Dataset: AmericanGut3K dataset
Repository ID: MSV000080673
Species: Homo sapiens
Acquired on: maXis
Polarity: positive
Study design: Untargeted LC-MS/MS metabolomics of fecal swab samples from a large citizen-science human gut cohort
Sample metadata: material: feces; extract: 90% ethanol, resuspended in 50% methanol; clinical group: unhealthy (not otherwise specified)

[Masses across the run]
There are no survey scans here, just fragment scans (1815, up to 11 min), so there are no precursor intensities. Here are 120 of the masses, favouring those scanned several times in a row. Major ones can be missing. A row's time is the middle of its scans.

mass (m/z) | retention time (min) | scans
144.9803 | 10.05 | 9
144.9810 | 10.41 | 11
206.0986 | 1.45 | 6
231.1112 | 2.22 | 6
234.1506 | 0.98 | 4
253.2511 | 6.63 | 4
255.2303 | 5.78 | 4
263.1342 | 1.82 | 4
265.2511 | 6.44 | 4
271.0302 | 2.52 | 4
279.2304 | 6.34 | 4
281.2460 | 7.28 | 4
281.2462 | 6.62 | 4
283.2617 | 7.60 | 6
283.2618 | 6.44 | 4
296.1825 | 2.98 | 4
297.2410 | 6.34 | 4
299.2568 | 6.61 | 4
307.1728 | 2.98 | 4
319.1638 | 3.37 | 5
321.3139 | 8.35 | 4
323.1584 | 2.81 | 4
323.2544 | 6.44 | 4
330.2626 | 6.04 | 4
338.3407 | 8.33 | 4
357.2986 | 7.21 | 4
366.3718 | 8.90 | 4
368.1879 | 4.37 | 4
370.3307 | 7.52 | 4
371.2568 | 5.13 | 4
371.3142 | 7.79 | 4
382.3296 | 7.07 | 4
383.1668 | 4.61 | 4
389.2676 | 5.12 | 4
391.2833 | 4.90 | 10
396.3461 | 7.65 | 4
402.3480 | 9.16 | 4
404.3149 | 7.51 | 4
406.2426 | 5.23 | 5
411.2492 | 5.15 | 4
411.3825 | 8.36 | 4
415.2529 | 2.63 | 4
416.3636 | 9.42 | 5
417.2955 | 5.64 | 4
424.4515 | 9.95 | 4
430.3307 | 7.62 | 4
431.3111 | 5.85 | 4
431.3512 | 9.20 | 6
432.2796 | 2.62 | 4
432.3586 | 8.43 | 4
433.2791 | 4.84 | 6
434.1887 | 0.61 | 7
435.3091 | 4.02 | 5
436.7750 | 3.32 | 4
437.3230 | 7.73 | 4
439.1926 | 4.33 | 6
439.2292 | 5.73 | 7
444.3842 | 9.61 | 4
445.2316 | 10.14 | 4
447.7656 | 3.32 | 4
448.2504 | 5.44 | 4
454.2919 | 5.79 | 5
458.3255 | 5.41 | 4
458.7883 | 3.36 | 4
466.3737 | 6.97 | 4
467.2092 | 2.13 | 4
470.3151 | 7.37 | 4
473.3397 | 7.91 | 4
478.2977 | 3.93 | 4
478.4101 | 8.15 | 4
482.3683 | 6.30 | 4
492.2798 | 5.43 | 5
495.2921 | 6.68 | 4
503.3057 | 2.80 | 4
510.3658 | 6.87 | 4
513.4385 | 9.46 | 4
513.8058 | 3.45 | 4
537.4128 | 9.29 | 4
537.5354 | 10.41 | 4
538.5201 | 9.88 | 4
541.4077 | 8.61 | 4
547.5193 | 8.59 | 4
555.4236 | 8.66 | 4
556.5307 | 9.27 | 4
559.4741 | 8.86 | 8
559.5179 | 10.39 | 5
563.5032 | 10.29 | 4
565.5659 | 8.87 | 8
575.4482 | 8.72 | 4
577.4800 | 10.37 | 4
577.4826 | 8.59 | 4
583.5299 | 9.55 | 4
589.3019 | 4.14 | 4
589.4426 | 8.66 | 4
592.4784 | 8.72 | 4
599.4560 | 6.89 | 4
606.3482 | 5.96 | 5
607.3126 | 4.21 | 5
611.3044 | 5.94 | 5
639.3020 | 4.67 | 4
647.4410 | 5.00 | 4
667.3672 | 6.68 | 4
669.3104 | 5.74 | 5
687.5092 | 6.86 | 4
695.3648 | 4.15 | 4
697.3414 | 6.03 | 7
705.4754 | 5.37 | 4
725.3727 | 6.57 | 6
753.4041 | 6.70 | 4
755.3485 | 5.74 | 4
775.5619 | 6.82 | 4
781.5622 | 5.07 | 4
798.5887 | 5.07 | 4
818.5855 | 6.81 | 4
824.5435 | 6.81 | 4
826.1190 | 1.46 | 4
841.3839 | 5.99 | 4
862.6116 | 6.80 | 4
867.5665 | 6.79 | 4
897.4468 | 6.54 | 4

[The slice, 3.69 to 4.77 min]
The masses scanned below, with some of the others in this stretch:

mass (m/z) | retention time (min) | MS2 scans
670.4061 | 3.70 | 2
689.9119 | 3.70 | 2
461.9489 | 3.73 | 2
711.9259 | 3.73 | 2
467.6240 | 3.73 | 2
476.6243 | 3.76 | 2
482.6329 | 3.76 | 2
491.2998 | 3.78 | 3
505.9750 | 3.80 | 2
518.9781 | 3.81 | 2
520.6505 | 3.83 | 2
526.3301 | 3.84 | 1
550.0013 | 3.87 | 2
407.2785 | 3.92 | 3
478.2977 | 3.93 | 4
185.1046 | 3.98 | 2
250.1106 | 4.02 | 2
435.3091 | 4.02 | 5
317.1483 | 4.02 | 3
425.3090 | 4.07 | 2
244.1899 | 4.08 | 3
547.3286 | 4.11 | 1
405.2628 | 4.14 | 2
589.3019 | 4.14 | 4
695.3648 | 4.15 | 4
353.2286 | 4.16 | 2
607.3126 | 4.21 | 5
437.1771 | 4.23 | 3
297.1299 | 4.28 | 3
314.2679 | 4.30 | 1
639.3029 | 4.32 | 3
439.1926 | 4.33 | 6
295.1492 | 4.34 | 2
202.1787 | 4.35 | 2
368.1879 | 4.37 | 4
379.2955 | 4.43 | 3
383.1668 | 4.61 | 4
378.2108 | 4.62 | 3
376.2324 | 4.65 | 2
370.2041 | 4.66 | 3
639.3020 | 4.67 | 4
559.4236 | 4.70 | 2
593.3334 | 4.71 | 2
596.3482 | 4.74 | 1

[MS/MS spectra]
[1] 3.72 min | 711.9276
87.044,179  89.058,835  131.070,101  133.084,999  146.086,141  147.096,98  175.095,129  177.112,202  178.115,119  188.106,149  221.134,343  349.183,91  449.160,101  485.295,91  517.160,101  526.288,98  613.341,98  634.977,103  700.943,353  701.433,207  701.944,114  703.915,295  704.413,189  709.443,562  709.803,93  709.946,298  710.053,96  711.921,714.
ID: By mass alone: 89.058 C4H9O2+, 87.044 C4H7O2+. Formula: undetermined. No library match.

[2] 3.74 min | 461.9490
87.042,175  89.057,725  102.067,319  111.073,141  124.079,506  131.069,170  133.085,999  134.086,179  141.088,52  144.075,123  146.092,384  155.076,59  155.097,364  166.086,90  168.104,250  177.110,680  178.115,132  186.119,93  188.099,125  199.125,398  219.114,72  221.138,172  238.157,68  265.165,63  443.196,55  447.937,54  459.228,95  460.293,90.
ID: By mass alone: 89.057 C4H9O2+, 87.042 C4H7O2+. Formula: undetermined. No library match.

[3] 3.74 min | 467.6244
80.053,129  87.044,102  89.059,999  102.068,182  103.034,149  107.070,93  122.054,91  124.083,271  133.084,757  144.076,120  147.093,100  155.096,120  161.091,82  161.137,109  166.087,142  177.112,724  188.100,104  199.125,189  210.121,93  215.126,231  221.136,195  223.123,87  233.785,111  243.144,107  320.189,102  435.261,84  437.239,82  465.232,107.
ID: By mass alone: 161.137 C6H17N4O+, 89.059 C4H9O2+, 87.044 C4H7O2+. Formula: undetermined. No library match.

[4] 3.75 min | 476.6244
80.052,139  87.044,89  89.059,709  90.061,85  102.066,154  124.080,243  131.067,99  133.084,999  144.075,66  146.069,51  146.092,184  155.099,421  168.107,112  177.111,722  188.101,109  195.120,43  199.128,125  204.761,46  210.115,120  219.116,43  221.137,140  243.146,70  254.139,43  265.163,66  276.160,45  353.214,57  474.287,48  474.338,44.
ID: By mass alone: 89.059 C4H9O2+, 87.044 C4H7O2+. Formula: undetermined. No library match.

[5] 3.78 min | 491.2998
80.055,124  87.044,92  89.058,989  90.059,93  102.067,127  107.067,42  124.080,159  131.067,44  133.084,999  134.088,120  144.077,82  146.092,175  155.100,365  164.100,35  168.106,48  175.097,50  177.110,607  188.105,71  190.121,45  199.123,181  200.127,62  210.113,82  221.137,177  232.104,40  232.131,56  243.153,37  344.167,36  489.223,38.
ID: Best ion formula, uncertain: C28H43O7+. This scan alone may not settle the call. Confidence 0.77.
Annotated peaks:
87.044 C4H7O2+
131.067 C6H11O3+

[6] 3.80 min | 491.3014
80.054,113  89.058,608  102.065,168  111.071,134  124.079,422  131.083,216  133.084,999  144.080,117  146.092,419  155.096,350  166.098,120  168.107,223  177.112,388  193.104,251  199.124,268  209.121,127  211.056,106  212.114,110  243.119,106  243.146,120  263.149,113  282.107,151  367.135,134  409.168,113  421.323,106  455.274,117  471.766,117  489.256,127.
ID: Best ion formula, uncertain: C28H43O7+. This scan alone may not settle the call. Confidence 0.76.
Annotated peaks:
131.083 C10H11+
193.104 C8H17O5+
211.056 C10H11O5+
243.119 C12H19O5+
263.149 C12H23O6+
455.274 C28H39O5+ (loss of 2 H2O)

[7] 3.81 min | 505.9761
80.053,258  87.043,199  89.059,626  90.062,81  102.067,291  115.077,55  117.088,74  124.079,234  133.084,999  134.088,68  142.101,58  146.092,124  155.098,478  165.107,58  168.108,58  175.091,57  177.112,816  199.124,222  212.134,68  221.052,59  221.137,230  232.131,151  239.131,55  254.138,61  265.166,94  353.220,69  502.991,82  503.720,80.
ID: By mass alone: 89.059 C4H9O2+, 87.043 C4H7O2+. Formula: undetermined. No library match.

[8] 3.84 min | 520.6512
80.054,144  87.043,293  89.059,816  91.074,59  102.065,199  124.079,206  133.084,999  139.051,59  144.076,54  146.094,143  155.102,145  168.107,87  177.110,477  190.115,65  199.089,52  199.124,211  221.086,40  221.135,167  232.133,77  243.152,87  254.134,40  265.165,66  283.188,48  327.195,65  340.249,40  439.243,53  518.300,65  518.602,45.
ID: By mass alone: 91.074 C4H11O2+, 89.059 C4H9O2+, 87.043 C4H7O2+. Formula: undetermined. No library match.

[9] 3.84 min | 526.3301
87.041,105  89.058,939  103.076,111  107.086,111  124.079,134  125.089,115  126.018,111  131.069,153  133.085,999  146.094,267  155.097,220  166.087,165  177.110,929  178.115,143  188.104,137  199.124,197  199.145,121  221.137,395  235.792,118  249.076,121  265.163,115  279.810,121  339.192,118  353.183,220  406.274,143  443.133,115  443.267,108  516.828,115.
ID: By mass alone: 107.086 C8H11+, 103.076 C5H11O2+, 89.058 C4H9O2+, 87.041 C4H7O2+. Formula: undetermined. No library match.

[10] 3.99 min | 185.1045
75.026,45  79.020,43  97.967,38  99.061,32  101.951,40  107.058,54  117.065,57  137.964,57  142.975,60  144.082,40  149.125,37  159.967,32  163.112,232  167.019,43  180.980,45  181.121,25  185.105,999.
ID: Mass differences fit C6H6 to 107.058. Formula: undetermined. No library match.

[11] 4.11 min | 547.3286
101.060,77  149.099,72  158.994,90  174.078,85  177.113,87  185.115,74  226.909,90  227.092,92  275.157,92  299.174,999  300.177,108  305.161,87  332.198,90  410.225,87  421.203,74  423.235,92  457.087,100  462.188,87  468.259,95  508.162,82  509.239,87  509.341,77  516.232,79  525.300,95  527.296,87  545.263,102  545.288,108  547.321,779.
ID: Likely formula C32H42N4O4 ([M+H]+, ion C32H43N4O4+). This scan alone may not settle the call. Confidence 0.75.
Annotated peaks:
101.060 C5H9O2+
185.115 C10H17O3+
332.198 C23H26NO+
410.225 C25H32NO4+
421.203 C25H29N2O4+
468.259 C30H34N3O2+
547.321 precursor

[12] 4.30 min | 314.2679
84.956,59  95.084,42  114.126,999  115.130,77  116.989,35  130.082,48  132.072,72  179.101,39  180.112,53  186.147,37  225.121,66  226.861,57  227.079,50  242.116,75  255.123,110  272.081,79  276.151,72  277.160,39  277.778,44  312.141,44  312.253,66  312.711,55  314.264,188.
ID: Best ion formula, uncertain: C18H36NO3+. Confidence 0.75.
Annotated peaks:
95.084 C7H11+
114.126 C7H16N+
314.264 precursor

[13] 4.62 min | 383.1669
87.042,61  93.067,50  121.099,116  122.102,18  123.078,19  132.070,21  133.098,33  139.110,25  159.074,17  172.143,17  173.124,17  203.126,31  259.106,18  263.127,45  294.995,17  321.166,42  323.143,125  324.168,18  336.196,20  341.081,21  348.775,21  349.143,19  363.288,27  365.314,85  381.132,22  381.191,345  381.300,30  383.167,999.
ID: Best ion formula, uncertain: C17H28NaO8+. This scan alone may not settle the call. Confidence 0.80.
Annotated peaks:
87.042 C4H7O2+
121.099 C9H13+
203.126 C10H19O4+
263.127 C15H19O4+
321.166 C16H26NaO5+ (loss of CH2O3)
323.143 C15H24NaO6+ (loss of C2H4O2)
383.167 precursor

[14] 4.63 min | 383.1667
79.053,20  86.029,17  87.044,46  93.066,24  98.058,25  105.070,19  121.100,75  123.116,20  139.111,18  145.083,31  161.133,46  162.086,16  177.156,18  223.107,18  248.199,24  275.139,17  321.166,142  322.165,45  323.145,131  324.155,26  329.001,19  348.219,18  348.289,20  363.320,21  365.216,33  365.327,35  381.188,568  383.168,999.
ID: Likely formula C17H28O8 ([M+Na]+, ion C17H28NaO8+).

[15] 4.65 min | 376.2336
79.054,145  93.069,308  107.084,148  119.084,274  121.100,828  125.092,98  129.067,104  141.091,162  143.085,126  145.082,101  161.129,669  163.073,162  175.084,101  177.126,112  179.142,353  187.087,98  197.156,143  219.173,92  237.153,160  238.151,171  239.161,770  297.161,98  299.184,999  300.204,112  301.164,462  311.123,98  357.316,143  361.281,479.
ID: Likely formula C18H30O7 ([M+NH4]+, ion C18H34NO7+). This scan alone may not settle the call. Confidence 0.88.
Annotated peaks:
79.054 C6H7+
93.069 C7H9+
107.084 C8H11+
119.084 C9H11+
121.100 C9H13+
129.067 C10H9+
141.091 C8H13O2+
143.085 C11H11+
161.129 C12H17+
163.073 C10H11O2+
177.126 C12H17O+
179.142 C12H19O+
219.173 C15H23O+
239.161 C14H23O3+
299.184 C16H27O5+ (loss of C2H7NO2)

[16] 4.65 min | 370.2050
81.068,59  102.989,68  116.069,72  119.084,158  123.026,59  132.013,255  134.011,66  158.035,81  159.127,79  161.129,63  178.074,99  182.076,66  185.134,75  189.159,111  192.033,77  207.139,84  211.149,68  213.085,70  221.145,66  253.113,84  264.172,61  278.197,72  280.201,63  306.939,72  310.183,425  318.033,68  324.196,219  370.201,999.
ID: Best ion formula, uncertain: C19H32NO4S+. This scan alone may not settle the call. Confidence 0.73.
Annotated peaks:
81.068 C6H9+
116.069 C5H10NO2+
119.084 C9H11+
123.026 C7H7S+
161.129 C12H17+
185.134 C11H21S+
207.139 C10H23O2S+
211.149 C13H23S+
264.172 C19H22N+
310.183 C17H28NO2S+ (loss of C2H4O2)
324.196 C18H30NO2S+ (loss of CH2O2)
370.201 precursor

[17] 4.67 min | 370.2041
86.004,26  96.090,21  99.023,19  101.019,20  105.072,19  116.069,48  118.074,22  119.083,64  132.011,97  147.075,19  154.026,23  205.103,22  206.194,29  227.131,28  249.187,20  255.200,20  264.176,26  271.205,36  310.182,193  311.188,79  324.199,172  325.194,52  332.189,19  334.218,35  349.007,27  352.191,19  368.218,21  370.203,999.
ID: Best ion formula, uncertain: C19H32NO4S+. This scan alone may not settle the call. Confidence 0.77.
Annotated peaks:
86.004 C3H4NS+
105.072 C5H13S+
116.069 C5H10NO2+
119.083 C9H11+
132.011 C4H6NO2S+
205.103 C13H17S+
249.187 C13H29O2S+
264.176 C16H26NS+
310.182 C17H28NO2S+ (loss of C2H4O2)
324.199 C18H30NO2S+ (loss of CH2O2)
332.189 C16H30NO4S+ (loss of C3H2)
352.191 C19H30NO3S+ (loss of H2O)
370.203 precursor

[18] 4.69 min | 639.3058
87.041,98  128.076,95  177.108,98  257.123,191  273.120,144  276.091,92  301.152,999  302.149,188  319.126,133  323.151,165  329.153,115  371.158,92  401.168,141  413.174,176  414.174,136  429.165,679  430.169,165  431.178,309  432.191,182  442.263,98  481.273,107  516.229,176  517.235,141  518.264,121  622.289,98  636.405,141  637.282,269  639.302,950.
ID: Ranked ion formulas (unconfirmed): C36H48O8P+ 0.13. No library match.

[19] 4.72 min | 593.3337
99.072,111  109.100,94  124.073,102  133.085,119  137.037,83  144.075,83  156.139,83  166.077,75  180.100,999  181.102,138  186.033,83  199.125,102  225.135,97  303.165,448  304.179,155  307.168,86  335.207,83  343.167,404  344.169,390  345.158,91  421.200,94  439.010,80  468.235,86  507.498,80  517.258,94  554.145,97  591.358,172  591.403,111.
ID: Likely formula C33H44N4O6 ([M+H]+, ion C33H45N4O6+). Confidence 0.88.
Annotated peaks:
109.100 C8H13+
144.075 C5H10N3O2+
180.100 C10H14NO2+
225.135 C15H17N2+
304.179 C20H22N3+
307.168 C21H23O2+
343.167 C24H23O2+
345.158 C22H21N2O2+
468.235 C27H34NO6+
Candidates for C33H44N4O6 [M+H]+, with the chance of each:
Urobilinogen, CCC1=C(C)C(Cc2[nH]c(Cc3[nH]c(CC4NC(=O)C(C)=C4CC)c(C)c3CCC(=O)O)c(CCC(=O)O)c2C)NC1=O, p=0.46
CCC1=C(C)C(Cc2[nH]c(Cc3[nH]c(C=C4NC(=O)C(C)C4CC)c(C)c3CCC(=O)O)c(CCC(=O)O)c2C)NC1=O, p=0.04
not listed, p=0.50

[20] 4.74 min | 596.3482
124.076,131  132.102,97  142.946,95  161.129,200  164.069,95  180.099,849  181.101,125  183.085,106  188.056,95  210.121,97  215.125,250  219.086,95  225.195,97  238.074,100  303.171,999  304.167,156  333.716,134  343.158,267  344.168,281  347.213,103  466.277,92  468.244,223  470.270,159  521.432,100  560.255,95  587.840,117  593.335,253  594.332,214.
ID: By mass alone: 132.102 C6H14NO2+. Formula: undetermined. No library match.

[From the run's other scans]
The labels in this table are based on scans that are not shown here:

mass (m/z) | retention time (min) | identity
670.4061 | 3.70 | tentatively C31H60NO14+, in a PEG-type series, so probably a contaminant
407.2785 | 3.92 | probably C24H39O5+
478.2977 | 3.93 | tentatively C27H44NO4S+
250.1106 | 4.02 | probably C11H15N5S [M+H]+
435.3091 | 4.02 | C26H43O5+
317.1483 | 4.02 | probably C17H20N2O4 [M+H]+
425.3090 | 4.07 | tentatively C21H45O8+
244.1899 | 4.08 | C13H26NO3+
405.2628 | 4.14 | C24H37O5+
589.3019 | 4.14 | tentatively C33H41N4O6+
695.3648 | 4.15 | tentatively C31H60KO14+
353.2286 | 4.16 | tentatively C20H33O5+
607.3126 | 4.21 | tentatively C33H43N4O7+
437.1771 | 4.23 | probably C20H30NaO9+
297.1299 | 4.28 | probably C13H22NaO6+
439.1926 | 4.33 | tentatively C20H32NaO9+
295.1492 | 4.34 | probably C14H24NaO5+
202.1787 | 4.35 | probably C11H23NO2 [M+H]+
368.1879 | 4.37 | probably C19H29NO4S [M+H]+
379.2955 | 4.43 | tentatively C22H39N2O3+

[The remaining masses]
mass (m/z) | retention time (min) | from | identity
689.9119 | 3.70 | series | likely an ethoxylated polymer, in a series with steps of C2H4O
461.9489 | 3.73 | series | likely an ethoxylated polymer, in a series with steps of C2H4O
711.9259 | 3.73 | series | likely an ethoxylated polymer, in a series with steps of C2H4O
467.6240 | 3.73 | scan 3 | unlabelled
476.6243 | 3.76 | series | likely an ethoxylated polymer, in a series with steps of C2H4O
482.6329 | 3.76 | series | likely an ethoxylated polymer, in a series with steps of C2H4O
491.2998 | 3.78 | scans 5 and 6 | tentatively C28H43O7+, in a PEG-type series, so probably a contaminant
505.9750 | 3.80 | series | likely an ethoxylated polymer, in a series with steps of C2H4O
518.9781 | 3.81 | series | likely an ethoxylated polymer, in a series with steps of C2H4O
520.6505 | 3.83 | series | likely an ethoxylated polymer, in a series with steps of C2H4O
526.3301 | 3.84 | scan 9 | unlabelled
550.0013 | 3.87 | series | likely an ethoxylated polymer, in a series with steps of C2H4O
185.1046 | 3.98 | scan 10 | unlabelled
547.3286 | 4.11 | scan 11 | probably C32H42N4O4 [M+H]+
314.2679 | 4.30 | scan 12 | tentatively C18H36NO3+
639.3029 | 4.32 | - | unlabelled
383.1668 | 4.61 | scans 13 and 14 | probably C17H28O8 [M+Na]+
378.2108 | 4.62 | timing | probably [M+NH4]+ of the molecule that gives 383.1668 (C17H28O8)
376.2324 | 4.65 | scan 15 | probably C18H30O7 [M+NH4]+
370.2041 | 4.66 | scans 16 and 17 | tentatively C19H32NO4S+
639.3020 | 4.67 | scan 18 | unlabelled
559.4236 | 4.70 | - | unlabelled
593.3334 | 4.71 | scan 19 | probably C33H44N4O6 [M+H]+
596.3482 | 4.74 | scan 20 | unlabelled

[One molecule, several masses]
- At 4.61 min, 2 masses probably come from one molecule, C17H28O8: 383.1668 [M+Na]+ and 378.2108 [M+NH4]+.